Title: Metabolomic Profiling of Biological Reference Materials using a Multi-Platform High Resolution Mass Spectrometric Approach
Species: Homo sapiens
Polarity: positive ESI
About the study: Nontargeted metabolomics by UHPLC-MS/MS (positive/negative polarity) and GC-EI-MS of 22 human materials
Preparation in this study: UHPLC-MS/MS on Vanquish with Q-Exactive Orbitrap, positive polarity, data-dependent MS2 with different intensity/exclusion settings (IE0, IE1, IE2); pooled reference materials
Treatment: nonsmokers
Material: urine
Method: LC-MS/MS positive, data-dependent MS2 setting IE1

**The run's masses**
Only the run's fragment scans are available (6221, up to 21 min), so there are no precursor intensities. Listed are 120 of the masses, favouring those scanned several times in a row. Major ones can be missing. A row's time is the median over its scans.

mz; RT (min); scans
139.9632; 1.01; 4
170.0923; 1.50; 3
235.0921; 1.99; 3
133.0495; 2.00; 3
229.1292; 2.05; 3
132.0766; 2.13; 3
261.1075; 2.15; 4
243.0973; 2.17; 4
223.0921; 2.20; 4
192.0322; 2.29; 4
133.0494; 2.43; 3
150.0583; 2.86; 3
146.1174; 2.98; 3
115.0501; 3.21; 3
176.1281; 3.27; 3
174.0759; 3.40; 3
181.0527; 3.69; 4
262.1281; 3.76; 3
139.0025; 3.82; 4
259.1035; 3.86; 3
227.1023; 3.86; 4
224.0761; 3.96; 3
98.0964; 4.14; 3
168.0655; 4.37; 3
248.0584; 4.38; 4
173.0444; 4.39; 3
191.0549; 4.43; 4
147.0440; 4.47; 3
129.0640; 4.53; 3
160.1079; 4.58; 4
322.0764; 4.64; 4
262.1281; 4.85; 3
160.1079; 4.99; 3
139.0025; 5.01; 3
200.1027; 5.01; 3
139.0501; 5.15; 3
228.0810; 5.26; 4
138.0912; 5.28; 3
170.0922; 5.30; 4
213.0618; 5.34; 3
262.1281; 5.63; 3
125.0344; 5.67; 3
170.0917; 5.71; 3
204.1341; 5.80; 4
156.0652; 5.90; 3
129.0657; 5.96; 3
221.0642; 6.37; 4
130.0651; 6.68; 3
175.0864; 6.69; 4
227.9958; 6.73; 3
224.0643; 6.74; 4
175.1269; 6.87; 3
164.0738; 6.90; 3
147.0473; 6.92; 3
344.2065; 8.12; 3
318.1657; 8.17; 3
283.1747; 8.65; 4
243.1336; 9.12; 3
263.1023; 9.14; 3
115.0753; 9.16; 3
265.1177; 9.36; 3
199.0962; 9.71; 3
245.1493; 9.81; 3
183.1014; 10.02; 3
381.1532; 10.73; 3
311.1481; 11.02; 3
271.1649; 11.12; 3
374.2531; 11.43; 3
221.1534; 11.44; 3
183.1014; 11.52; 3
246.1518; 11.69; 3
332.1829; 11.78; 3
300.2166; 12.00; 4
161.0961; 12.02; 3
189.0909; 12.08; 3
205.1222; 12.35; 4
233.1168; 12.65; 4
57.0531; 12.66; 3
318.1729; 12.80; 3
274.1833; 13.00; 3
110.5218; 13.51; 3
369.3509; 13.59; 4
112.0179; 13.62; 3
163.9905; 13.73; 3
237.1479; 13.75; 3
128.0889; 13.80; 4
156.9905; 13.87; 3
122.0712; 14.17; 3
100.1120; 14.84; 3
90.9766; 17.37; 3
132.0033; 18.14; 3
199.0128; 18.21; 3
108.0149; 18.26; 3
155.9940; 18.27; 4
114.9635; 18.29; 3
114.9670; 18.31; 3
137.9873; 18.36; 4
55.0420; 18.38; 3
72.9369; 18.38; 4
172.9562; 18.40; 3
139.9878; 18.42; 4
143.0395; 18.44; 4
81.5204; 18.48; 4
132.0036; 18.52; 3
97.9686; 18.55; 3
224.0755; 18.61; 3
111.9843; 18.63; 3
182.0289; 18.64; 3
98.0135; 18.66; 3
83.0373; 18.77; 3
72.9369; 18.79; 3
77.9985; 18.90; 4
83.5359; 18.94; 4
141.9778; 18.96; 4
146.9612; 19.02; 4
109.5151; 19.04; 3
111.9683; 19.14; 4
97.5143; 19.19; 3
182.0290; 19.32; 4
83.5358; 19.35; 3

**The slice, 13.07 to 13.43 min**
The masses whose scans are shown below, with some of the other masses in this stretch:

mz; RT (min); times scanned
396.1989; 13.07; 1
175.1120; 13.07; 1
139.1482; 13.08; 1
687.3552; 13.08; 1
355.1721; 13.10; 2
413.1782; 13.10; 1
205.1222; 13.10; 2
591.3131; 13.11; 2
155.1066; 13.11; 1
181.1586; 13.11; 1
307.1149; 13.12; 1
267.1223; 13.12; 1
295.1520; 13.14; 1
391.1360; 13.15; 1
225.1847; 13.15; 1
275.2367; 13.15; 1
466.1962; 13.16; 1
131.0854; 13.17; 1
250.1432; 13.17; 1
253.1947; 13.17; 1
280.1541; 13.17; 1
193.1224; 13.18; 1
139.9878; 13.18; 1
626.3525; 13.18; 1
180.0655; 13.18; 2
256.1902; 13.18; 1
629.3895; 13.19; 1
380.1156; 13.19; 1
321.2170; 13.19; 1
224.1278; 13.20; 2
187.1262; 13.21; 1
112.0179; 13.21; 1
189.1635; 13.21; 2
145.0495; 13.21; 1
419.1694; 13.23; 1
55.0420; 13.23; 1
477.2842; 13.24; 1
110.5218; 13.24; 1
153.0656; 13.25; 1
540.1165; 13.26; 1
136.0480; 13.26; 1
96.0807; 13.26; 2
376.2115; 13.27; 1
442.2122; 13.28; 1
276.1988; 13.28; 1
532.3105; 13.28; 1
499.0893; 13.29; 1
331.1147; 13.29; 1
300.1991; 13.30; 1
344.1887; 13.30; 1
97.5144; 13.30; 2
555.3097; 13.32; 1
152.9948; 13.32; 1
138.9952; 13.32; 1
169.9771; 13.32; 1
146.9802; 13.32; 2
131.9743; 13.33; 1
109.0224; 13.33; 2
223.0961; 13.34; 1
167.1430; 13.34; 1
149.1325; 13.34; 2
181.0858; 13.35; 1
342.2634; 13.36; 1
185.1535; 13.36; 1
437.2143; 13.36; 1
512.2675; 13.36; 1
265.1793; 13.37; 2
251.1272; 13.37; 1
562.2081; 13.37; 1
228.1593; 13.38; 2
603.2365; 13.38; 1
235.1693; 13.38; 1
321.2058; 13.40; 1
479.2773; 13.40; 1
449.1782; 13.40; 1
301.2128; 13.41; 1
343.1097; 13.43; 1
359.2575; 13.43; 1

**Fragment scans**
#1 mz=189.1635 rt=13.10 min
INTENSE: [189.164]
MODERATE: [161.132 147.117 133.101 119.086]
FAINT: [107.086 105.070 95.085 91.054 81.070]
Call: Composition C14H21+; not identified further. (p = 1.00).
Assigned peaks:
81.070 C6H9+
91.054 C7H7+ (loss of C7H14)
95.085 C7H11+ (loss of C7H10)
105.070 C8H9+ (loss of C6H12)
107.086 C8H11+ (loss of C6H10)
119.086 C9H11+ (loss of C5H10)
133.101 C10H13+ (loss of C4H8)
147.117 C11H15+ (loss of C3H6)
161.132 C12H17+ (loss of C2H4)
189.164 precursor

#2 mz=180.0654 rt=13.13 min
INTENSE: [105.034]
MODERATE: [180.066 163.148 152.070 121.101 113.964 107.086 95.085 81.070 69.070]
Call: [M+H]+ of C9H9NO3; best candidate, uncertain: Hippuric acid, O=C(O)CNC(=O)c1ccccc1. (p = 0.58).
Assigned peaks:
81.070 C6H9+ (loss of C3HNO3)
105.034 C7H5O+ (loss of C2H5NO2)
152.070 C8H10NO2+ (loss of CO)
180.066 precursor
Candidates for C9H9NO3 [M+H]+, with the chance of each:
Hippuric acid, O=C(O)CNC(=O)c1ccccc1: 0.58
something else: 0.42

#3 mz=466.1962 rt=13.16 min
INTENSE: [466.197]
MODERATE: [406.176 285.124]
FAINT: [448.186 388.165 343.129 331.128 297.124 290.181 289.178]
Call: C25H28N3O6+; most likely C25H27N3O6 as [M+H]+. No structure assigned. (p = 0.91). Class: Tetrapyrroles and derivatives.
Assigned peaks:
285.124 C16H17N2O3+
289.178 C16H23N3O2+•
297.124 C17H17N2O3+
331.128 C17H19N2O5+
343.129 C18H19N2O5+
388.165 C23H22N3O3+ (loss of C2H6O3)
406.176 C23H24N3O4+ (loss of C2H4O2)
448.186 C25H26N3O5+ (loss of H2O)
466.197 precursor
Candidates for C25H27N3O6 [M+H]+, with the chance of each:
Uroerythrin, C=CC1=C(C)C(=O)N=C1C=c1[nH]c(=Cc2[nH]c(O)c(C)c2CCC(=O)O)c(CCC(=O)O)c1C: 0.25
C=CC1=C(C)C(=Cc2[nH]c(C=C3NC(=O)C(C)=C3CCC(=O)O)c(CCC(=O)O)c2C)NC1=O: 0.23
something else: 0.52

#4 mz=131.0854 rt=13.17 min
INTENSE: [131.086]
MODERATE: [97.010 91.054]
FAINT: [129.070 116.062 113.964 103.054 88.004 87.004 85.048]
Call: Best ion formula, uncertain: C10H11+. Possibly formed in the source.

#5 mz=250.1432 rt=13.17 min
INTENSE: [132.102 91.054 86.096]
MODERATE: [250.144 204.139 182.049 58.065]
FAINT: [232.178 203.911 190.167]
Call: Composition C14H20NO3+; not identified further. (p = 1.00). Class: Carboxylic acids and derivatives.
Assigned peaks:
58.065 C3H8N+
86.096 C5H12N+
91.054 C7H7+
132.102 C6H14NO2+
250.144 precursor

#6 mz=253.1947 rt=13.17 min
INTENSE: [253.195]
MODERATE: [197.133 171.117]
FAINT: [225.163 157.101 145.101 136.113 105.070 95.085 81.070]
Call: Composition C19H25+; not identified further. (p = 1.00).
Assigned peaks:
81.070 C6H9+
95.085 C7H11+
105.070 C8H9+
145.101 C11H13+
157.101 C12H13+ (loss of C7H12)
171.117 C13H15+ (loss of C6H10)
197.133 C15H17+ (loss of C4H8)
253.195 precursor

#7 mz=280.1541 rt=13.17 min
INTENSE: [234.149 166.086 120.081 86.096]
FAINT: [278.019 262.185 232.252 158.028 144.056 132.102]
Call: Composition C15H22NO4+; not identified further. (p = 1.00). Class: Carboxylic acids and derivatives.
Assigned peaks:
86.096 C5H12N+
120.081 C8H10N+
132.102 C6H14NO2+
166.086 C9H12NO2+
234.149 C14H20NO2+ (loss of CH2O2)

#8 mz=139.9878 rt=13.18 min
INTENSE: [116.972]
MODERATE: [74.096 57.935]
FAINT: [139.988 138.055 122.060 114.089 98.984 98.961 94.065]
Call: Likely inorganic or metal-containing ion. (p = 0.80)

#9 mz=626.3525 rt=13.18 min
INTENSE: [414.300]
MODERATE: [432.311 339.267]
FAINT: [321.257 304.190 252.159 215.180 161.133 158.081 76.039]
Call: C32H52NO11+; most likely C32H51NO11 as [M+H]+. No structure assigned. (p = 0.93). Class: Steroids and steroid derivatives.
Assigned peaks:
76.039 C2H6NO2+
321.257 C24H33+
414.300 C26H40NO3+
432.311 C26H42NO4+
Candidates for C32H51NO11 [M+H]+, with the chance of each:
Glycochenodeoxycholic acid 3-glucuronide, CC(CCC(=O)NCC(=O)O)C1CCC2C3C(O)CC4CC(OC5OC(C(=O)O)C(O)C(O)C5O)CCC4(C)C3CCC12C: 0.17
CC(CCC(=O)NCC(=O)O)C1CCC2C3CCC4CC(OC5OC(C(=O)O)C(O)C(O)C5O)CCC4(C)C3CC(O)C12C (in silico): 0.12
something else: 0.71

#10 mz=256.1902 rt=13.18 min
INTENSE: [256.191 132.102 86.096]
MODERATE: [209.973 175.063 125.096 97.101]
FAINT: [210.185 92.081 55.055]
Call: C14H26NO3+; most likely C14H25NO3 as [M+H]+. No structure assigned. (p = 0.80). Class: Carboxylic acids and derivatives.
Assigned peaks:
55.055 C4H7+
86.096 C5H12N+
97.101 C7H13+
125.096 C8H13O+
132.102 C6H14NO2+
210.185 C13H24NO+ (loss of CH2O2)
256.191 precursor

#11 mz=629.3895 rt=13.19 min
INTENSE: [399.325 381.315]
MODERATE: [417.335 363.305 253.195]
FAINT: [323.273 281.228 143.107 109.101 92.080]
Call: C33H57O11+; most likely C33H56O11 as [M+H]+. No structure assigned. (p = 0.92). Class: Steroids and steroid derivatives.
Assigned peaks:
109.101 C8H13+
143.107 C8H15O2+
253.195 C19H25+
323.273 C24H35+
399.325 C27H43O2+
417.335 C27H45O3+

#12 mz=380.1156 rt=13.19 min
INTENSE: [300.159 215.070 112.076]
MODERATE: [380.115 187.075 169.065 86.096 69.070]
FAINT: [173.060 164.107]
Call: C18H22NO6S+; most likely C18H21NO6S as [M+H]+. No structure assigned. (p = 0.71).
Assigned peaks:
69.070 C5H9+
86.096 C5H12N+
112.076 C6H10NO+
164.107 C10H14NO+
169.065 C12H9O+
173.060 C11H9O2+
187.075 C12H11O2+
215.070 C13H11O3+
300.159 C18H22NO3+ (loss of SO3)
380.115 precursor
Candidates for C18H21NO6S [M+H]+, with the chance of each:
O=C(C=CC=CC=Cc1ccc(OS(=O)(=O)O)c(O)c1)N1CCCCC1 (in silico): 0.05
O=C(C=CC=CC=Cc1ccc(O)c(OS(=O)(=O)O)c1)N1CCCCC1 (in silico): 0.05
something else: 0.90

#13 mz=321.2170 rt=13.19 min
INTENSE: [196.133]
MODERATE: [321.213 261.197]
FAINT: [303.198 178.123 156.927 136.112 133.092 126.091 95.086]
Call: Best ion formula, uncertain: C18H29N2O3+. (p = 0.81).
Assigned peaks:
126.091 C7H12NO+
136.112 C9H14N+
178.123 C11H16NO+
196.133 C11H18NO2+
261.197 C16H25N2O+ (loss of C2H4O2)

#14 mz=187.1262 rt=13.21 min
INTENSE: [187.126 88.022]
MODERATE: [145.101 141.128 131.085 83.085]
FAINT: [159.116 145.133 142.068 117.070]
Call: [M+H]+ of C9H18N2S; best candidate, uncertain: 3-cyclohexyl-1,1-dimethylthiourea, CN(C)C(=S)NC1CCCCC1. (p = 0.54).
Assigned peaks:
83.085 C6H11+
88.022 C3H6NS+ (loss of C6H13N)
142.068 C7H12NS+ (loss of C2H7N)
187.126 precursor
Candidates for C9H18N2S [M+H]+, with the chance of each:
3-cyclohexyl-1,1-dimethylthiourea, CN(C)C(=S)NC1CCCCC1: 0.54
something else: 0.46

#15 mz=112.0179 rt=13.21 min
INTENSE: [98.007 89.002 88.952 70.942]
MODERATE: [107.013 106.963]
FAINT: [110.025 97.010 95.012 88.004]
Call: Likely inorganic or metal-containing ion. A better scan would help confirm this. (p = 0.78)

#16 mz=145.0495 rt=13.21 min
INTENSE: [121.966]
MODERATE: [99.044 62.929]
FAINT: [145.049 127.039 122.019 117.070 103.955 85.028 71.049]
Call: Composition C6H9O4+; not identified further. Much of the strong signal is not assigned to this ion.

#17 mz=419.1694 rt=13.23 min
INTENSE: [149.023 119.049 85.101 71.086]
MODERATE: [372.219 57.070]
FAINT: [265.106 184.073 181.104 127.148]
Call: C22H27O8+; most likely C22H26O8 as [M+H]+. No structure assigned. This ion alone may not settle the call. (p = 0.72).
Assigned peaks:
57.070 C4H9+
71.086 C5H11+
85.101 C6H13+
119.049 C8H7O+
127.148 C9H19+
149.023 C8H5O3+

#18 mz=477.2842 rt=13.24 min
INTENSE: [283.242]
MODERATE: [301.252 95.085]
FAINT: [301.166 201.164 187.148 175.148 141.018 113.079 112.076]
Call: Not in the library, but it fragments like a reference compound (CC(C(=O)Oc1coc(CO)cc1=O)C1CCC2C3CCC4CC(O)CCC4(C)C3CC(O)C12C) offset by -12.0000 = -C. That gives C27H40O7 ([M+H]+). Treat the relationship as a lead only.
Assigned peaks:
95.085 C7H11+
175.148 C13H19+
187.148 C14H19+
201.164 C15H21+
283.242 C21H31+
301.252 C21H33O+

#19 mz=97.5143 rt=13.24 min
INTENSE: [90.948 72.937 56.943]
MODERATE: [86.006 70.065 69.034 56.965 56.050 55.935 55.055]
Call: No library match. Formula: undetermined.

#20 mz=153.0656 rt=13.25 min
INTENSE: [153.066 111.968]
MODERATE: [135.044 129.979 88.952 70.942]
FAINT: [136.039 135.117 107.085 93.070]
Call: Best ion formula, uncertain: C7H9N2O2+. A better scan would help confirm this. Much of the strong signal is not assigned to this ion.

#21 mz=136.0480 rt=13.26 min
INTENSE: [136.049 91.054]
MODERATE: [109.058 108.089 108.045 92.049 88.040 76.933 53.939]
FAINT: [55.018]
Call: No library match. Formula: undetermined. By mass alone: 55.018 C3H3O+.

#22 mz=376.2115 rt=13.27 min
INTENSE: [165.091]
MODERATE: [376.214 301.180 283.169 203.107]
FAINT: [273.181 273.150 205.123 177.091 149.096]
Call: Composition C21H30NO5+; not identified further. (p = 0.96).
Assigned peaks:
149.096 C10H13O+
165.091 C10H13O2+
177.091 C11H13O2+
203.107 C13H15O2+
205.123 C13H17O2+
283.169 C19H23O2+ (loss of C2H7NO3)
301.180 C19H25O3+ (loss of C2H5NO2)
376.214 precursor

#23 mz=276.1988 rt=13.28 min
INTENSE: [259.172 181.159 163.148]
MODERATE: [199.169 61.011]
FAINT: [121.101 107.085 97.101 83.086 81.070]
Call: Formula C14H29NO2S ([M+H]+), rings plus double bonds: 1. No structure assigned.
Assigned peaks:
61.011 C2H5S+
81.070 C6H9+
83.086 C6H11+
97.101 C7H13+
107.085 C8H11+
121.101 C9H13+
163.148 C12H19+
181.159 C12H21O+
199.169 C12H23O2+ (loss of C2H7NS)
259.172 C14H27O2S+ (loss of NH3)

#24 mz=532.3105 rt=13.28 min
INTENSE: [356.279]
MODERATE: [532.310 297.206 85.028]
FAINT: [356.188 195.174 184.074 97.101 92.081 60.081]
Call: Best ion formula, uncertain: C26H46NO10+. (p = 0.74).
Assigned peaks:
60.081 C3H10N+
85.028 C4H5O2+
97.101 C7H13+
297.206 C17H29O4+
356.279 C20H38NO4+
532.310 precursor

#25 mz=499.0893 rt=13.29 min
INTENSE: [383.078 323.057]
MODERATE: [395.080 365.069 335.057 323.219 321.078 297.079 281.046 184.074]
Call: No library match. Formula candidates: C25H20KN2O7+ 0.10; C24H20ClN2O8+ 0.09. Mass differences fit C6H8O6 to 323.057.

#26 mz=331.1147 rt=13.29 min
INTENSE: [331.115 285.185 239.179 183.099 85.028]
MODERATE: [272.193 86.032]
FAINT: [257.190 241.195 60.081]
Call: Best ion formula, uncertain: C16H20NaO6+. This ion alone may not settle the call.

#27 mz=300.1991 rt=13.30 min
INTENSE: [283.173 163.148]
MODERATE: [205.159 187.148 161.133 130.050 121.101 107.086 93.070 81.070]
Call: Composition C16H30NO2S+; not identified further. (p = 0.93).
Assigned peaks:
81.070 C6H9+
93.070 C7H9+
107.086 C8H11+
121.101 C9H13+
161.133 C12H17+
163.148 C12H19+
187.148 C14H19+
205.159 C14H21O+
283.173 C16H27O2S+ (loss of NH3)

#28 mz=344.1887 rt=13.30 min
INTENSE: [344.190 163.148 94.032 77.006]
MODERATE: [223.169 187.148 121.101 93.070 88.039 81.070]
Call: Composition C17H30NO4S+; not identified further. (p = 0.97).
Assigned peaks:
77.006 C2H5OS+
81.070 C6H9+
88.039 C3H6NO2+
93.070 C7H9+
94.032 C2H8NOS+
121.101 C9H13+
163.148 C12H19+
187.148 C14H19+
223.169 C14H23O2+
344.190 precursor

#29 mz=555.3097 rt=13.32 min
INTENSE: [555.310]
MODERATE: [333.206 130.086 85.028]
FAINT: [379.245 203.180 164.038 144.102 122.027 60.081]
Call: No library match. Formula candidates: C28H47N2O7S+ 0.60. If C28H47N2O7S+: assigned ions: 333.206 C20H29O4+, 203.180 C15H23+, 164.038 C5H10NO3S+, 144.102 C7H14NO2+, 130.086 C6H12NO2+, 122.027 C3H8NO2S+, 85.028 C4H5O2+, 60.081 C3H10N+.

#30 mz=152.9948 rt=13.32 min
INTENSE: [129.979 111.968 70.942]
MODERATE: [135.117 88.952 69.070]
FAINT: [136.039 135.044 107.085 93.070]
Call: Likely inorganic or metal-containing ion. A better scan would help confirm this. (p = 0.78)

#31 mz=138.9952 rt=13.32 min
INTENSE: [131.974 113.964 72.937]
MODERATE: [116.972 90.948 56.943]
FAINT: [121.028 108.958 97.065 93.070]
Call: Likely inorganic or metal-containing ion. (p = 0.80)

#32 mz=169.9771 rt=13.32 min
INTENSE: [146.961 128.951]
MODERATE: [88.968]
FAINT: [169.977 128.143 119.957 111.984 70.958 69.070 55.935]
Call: Likely inorganic or metal-containing ion. (p = 0.80)

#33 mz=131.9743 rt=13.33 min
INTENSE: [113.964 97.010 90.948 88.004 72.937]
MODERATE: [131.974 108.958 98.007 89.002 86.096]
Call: Likely iron adduct ion: FeC2H6NO2+. (p = 0.97)

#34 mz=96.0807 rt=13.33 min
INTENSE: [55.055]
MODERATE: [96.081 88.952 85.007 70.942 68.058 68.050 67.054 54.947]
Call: Composition C6H10N+; not identified further. A better scan would help confirm this. (p = 0.98).
Assigned peaks:
55.055 C4H7+ (loss of C2H3N)
67.054 C5H7+ (loss of CH3N)
68.050 C4H6N+ (loss of C2H4)
96.081 precursor

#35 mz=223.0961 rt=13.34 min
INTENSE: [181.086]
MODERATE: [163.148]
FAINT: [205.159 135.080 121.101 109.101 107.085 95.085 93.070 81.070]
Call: C12H15O4+; most likely C12H14O4 as [M+H]+. No structure assigned. (p = 0.84).
Assigned peaks:
81.070 C6H9+
93.070 C7H9+
95.085 C7H11+
107.085 C8H11+
109.101 C8H13+
121.101 C9H13+
135.080 C9H11O+ (loss of C3H4O3)
181.086 C10H13O3+ (loss of C2H2O)

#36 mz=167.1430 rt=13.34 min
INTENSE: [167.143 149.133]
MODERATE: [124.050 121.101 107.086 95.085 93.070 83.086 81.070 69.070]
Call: Composition C11H19O+; not identified further. (p = 1.00).
Assigned peaks:
69.070 C5H9+ (loss of C6H10O)
81.070 C6H9+ (loss of C5H10O)
83.086 C6H11+ (loss of C5H8O)
93.070 C7H9+ (loss of C4H10O)
95.085 C7H11+ (loss of C4H8O)
107.086 C8H11+ (loss of C3H8O)
121.101 C9H13+ (loss of C2H6O)
149.133 C11H17+ (loss of H2O)
167.143 precursor

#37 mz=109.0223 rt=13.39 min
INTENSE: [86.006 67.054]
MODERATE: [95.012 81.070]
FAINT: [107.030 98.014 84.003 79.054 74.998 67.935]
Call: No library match. Formula: undetermined.

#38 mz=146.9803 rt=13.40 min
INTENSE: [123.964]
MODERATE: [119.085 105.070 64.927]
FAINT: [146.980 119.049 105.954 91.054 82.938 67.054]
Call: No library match. Formula: undetermined.

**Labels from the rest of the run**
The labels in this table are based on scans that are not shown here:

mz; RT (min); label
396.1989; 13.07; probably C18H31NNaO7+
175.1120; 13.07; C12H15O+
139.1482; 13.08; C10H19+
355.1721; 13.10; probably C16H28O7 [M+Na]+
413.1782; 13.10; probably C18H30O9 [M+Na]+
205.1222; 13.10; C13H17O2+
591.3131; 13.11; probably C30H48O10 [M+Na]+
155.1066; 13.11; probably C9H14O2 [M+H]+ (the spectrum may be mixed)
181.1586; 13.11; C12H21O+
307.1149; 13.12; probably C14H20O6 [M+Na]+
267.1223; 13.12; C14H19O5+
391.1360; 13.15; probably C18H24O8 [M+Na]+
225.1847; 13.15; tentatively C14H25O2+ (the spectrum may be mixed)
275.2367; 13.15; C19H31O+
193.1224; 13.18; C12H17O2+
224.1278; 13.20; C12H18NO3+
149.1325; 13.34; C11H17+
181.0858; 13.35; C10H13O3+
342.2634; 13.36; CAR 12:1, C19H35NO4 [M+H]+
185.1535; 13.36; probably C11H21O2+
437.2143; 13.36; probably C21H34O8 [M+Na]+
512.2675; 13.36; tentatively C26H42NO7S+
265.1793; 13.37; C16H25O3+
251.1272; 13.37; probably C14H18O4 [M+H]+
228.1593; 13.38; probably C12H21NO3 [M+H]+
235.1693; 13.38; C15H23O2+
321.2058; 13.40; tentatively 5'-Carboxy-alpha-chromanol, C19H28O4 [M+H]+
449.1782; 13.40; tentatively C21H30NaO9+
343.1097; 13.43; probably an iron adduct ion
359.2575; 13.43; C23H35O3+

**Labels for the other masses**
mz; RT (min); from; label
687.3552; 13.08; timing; probably [2M+Na]+ of the molecule that gives 355.1721 (C16H28O7)
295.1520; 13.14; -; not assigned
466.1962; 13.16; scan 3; probably C25H27N3O6 [M+H]+
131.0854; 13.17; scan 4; tentatively C10H11+
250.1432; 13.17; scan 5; C14H20NO3+
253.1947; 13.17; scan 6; C19H25+
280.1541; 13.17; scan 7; C15H22NO4+
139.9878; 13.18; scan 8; probably an inorganic or metal-containing ion
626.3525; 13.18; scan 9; probably C32H51NO11 [M+H]+
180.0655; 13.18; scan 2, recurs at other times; tentatively Hippuric acid, C9H9NO3 [M+H]+ (perhaps background, or a peak's tail)
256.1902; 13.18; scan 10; probably C14H25NO3 [M+H]+
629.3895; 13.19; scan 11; probably C33H56O11 [M+H]+
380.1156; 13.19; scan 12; probably C18H21NO6S [M+H]+
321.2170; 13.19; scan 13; tentatively C18H29N2O3+
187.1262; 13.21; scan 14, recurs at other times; tentatively 3-cyclohexyl-1,1-dimethylthiourea, C9H18N2S [M+H]+ (perhaps background, or a peak's tail)
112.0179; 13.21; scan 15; probably an inorganic or metal-containing ion
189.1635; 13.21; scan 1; C14H21+
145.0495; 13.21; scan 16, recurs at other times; probably C6H9O4+ (the spectrum may be mixed) (perhaps background, or a peak's tail)
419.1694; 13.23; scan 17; probably C22H26O8 [M+H]+
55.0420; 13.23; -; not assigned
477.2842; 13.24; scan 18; probably C27H40O7 [M+H]+
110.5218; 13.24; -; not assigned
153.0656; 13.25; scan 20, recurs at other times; tentatively C7H9N2O2+ (the spectrum may be mixed) (perhaps background, or a peak's tail)
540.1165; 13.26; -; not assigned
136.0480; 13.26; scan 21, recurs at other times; not assigned (perhaps background, or a peak's tail)
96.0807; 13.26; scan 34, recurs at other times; probably C6H10N+ (perhaps background, or a peak's tail)
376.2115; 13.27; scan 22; C21H30NO5+
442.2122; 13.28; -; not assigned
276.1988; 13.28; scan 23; probably C14H29NO2S [M+H]+
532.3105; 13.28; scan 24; tentatively C26H46NO10+
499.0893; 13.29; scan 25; not assigned
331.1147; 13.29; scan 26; tentatively C16H20NaO6+
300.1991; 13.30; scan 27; C16H30NO2S+
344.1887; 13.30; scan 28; C17H30NO4S+
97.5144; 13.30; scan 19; not assigned
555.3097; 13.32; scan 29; not assigned
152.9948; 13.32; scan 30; probably an inorganic or metal-containing ion
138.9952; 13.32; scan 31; probably an inorganic or metal-containing ion
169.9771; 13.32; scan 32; probably an inorganic or metal-containing ion
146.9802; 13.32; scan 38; not assigned
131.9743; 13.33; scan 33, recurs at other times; probably an iron adduct ion (perhaps background, or a peak's tail)
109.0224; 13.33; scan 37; not assigned
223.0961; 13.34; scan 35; probably C12H14O4 [M+H]+
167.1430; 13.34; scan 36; C11H19O+
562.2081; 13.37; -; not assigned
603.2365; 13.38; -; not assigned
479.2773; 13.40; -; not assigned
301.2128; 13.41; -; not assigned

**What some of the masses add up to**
- At 13.10 min, 2 masses probably come from one molecule, C16H28O7: 355.1721 [M+Na]+ and 687.3552 [2M+Na]+.